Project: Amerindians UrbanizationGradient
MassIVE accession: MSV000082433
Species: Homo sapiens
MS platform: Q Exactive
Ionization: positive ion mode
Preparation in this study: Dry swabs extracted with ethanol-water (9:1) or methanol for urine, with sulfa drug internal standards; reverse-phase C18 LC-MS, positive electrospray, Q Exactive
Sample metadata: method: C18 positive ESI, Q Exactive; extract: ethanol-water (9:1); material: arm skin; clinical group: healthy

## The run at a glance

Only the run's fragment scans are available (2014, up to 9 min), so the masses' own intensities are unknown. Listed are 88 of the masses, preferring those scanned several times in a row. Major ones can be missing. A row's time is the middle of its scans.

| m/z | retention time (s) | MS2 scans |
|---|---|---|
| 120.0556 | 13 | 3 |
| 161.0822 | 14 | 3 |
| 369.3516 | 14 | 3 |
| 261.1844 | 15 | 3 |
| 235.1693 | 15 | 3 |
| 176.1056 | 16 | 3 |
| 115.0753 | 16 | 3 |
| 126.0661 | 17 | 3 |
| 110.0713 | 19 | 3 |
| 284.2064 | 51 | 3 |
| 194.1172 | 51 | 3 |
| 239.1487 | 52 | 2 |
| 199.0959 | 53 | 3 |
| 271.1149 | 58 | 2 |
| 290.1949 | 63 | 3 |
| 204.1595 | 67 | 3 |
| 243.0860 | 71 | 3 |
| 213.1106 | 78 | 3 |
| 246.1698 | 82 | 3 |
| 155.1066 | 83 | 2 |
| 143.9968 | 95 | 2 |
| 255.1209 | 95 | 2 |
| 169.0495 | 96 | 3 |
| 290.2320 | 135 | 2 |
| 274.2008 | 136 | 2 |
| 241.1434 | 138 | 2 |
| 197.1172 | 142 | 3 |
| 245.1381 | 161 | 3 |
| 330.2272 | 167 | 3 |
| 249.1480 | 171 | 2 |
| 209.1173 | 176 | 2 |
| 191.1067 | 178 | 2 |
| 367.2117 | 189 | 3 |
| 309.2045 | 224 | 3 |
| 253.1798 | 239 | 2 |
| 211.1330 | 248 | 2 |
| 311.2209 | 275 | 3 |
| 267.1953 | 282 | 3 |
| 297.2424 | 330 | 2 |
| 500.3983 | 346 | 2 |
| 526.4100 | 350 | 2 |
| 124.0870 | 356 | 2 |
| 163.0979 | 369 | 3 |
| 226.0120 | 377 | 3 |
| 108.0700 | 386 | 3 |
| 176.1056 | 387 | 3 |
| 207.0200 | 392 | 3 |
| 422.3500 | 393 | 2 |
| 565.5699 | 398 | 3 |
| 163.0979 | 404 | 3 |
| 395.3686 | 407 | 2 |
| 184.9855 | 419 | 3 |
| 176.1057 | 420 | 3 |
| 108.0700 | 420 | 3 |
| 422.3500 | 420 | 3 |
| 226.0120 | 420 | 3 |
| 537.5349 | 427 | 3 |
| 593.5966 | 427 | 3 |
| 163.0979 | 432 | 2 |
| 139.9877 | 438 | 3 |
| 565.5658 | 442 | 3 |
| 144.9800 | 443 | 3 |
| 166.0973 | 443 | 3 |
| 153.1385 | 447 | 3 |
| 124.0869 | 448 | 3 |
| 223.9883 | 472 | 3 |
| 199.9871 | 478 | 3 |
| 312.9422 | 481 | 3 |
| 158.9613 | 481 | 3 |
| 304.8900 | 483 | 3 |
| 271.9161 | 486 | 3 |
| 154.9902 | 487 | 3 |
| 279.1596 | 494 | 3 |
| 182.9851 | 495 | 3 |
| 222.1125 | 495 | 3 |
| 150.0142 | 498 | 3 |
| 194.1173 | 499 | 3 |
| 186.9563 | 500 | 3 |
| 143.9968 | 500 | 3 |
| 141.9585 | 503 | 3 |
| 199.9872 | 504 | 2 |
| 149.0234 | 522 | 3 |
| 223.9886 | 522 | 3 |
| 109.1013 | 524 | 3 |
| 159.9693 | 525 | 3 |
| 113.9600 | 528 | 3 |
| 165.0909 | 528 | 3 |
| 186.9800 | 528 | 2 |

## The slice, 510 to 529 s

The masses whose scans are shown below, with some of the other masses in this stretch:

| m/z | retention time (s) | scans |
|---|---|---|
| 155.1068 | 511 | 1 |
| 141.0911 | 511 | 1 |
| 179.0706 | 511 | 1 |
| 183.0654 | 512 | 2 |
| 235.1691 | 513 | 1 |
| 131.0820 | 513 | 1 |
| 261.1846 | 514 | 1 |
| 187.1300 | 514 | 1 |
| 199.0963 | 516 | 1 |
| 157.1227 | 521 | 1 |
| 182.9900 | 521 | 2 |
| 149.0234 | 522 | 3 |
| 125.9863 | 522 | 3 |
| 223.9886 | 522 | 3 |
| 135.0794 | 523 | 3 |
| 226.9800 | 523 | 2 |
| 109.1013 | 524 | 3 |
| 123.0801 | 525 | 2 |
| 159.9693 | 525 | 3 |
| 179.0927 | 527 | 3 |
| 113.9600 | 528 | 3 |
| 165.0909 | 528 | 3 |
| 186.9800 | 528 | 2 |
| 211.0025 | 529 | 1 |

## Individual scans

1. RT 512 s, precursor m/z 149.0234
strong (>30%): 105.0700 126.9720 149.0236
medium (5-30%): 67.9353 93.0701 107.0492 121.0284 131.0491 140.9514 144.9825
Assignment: Ion formula C8H5O3+; adduct and structure open. This scan alone may not settle the call. Much of the strong signal is not assigned to this ion.

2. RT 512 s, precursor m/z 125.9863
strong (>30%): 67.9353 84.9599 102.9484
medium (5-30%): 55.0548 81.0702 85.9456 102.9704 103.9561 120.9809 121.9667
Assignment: Reads as inorganic or metal-containing ion.

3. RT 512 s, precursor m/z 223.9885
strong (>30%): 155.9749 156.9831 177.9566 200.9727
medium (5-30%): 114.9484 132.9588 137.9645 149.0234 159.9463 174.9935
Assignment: Reads as inorganic or metal-containing ion.

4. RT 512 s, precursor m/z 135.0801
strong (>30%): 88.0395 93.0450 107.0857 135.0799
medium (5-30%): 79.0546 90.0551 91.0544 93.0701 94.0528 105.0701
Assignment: Ion formula C9H11O+; adduct and structure open. This scan alone may not settle the call.
Fragment ions:
  m/z 107.0857 C8H11+ (CO lost)
  m/z 105.0701 C8H9+ (CH2O lost)
  m/z 93.0701 C7H9+ (C2H2O lost)
  m/z 91.0544 C7H7+ (C2H4O lost)
  m/z 79.0546 C6H7+ (C3H4O lost)

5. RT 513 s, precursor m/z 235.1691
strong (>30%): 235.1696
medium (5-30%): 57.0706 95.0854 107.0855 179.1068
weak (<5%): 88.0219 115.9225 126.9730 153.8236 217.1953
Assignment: Tentatively 3,5-Ditert-butyl-4-hydroxybenzaldehyde, CC(C)(C)c1cc(C=O)cc(C(C)(C)C)c1O or a related isomer (C15H22O2, [M+H]+).
Fragment ions:
  m/z 235.1696 C15H23O2+ precursor
  m/z 179.1068 C11H15O2+ (C4H8 lost)
  m/z 107.0855 C8H11+
  m/z 95.0854 C7H11+
  m/z 57.0706 C4H9+
Ranked candidates for C15H22O2 [M+H]+:
  41% 3,5-Ditert-butyl-4-hydroxybenzaldehyde, CC(C)(C)c1cc(C=O)cc(C(C)(C)C)c1O
  6% 3,5-Di-tert-butylsalicylaldehyde, CC(C)(C)c1cc(C=O)c(O)c(C(C)(C)C)c1
  53% other

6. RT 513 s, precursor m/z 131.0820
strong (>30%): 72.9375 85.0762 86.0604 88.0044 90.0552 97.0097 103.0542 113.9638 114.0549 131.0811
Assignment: Ion formula probably C5H11N2O2+. This scan alone may not settle the call.

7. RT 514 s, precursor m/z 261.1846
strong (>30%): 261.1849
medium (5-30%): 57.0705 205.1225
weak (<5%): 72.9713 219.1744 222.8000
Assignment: Likely formula C17H24O2 ([M+H]+, ion C17H25O2+).
Fragment ions:
  m/z 261.1849 C17H25O2+ precursor
  m/z 219.1744 C15H23O+ (C2H2O lost)
  m/z 205.1225 C13H17O2+ (C4H8 lost)
  m/z 57.0705 C4H9+

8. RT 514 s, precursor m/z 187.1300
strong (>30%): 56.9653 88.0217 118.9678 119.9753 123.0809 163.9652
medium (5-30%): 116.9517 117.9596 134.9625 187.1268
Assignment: No confident match or formula.

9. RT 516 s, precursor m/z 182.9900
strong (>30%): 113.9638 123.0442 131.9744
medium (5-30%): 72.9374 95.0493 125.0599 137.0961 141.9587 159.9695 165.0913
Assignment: Reads as inorganic or metal-containing ion. This scan alone may not settle the call.

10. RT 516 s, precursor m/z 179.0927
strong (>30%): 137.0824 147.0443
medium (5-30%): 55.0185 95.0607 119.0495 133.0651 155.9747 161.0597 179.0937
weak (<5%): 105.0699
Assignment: Likely formula C8H10N4O ([M+H]+, ion C8H11N4O+). This scan alone may not settle the call.
Fragment ions:
  m/z 179.0937 C8H11N4O+ precursor
  m/z 137.0824 C6H9N4+ (C2H2O lost)
  m/z 95.0607 C5H7N2+ (C3H4N2O lost)
  m/z 55.0185 C3H3O+

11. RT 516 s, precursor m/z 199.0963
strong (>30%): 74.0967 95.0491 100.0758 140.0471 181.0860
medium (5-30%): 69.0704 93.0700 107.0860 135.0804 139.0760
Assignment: Likely formula C10H14O4 ([M+H]+, ion C10H15O4+).
Fragment ions:
  m/z 181.0860 C10H13O3+ (H2O lost)
  m/z 140.0471 C7H8O3+•
  m/z 139.0760 C8H11O2+ (C2H4O2 lost)
  m/z 107.0860 C8H11+ (C2H4O4 lost)
  m/z 95.0491 C6H7O+
  m/z 93.0700 C7H9+
  m/z 69.0704 C5H9+

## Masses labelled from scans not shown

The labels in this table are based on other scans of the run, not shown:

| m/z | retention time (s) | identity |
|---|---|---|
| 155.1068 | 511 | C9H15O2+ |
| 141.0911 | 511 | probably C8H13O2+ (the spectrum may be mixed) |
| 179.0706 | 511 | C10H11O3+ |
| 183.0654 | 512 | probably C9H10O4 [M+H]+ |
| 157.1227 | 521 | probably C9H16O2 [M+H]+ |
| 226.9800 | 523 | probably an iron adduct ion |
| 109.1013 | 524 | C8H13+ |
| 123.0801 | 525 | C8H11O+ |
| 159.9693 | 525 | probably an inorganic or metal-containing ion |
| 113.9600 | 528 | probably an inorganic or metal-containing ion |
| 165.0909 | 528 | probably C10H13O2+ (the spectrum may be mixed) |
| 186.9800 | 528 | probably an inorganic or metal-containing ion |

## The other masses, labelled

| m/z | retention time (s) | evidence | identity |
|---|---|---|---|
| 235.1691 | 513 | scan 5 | tentatively 3,5-Ditert-butyl-4-hydroxybenzaldehyde or an isomer, C15H22O2 [M+H]+, usually a lab contaminant |
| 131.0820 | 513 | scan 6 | tentatively C5H11N2O2+ |
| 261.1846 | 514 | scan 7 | probably C17H24O2 [M+H]+ |
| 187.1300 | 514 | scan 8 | no label |
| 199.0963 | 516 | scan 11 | probably C10H14O4 [M+H]+ |
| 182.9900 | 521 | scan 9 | probably an inorganic or metal-containing ion |
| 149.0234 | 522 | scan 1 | probably C8H5O3+ (the spectrum may be mixed) |
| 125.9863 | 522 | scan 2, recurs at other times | probably an inorganic or metal-containing ion (perhaps background, or a peak's tail) |
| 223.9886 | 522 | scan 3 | probably an inorganic or metal-containing ion |
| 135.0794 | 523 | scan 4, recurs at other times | probably C9H11O+ (perhaps background, or a peak's tail) |
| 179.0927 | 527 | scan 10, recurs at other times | probably C8H10N4O [M+H]+ (perhaps background, or a peak's tail) |
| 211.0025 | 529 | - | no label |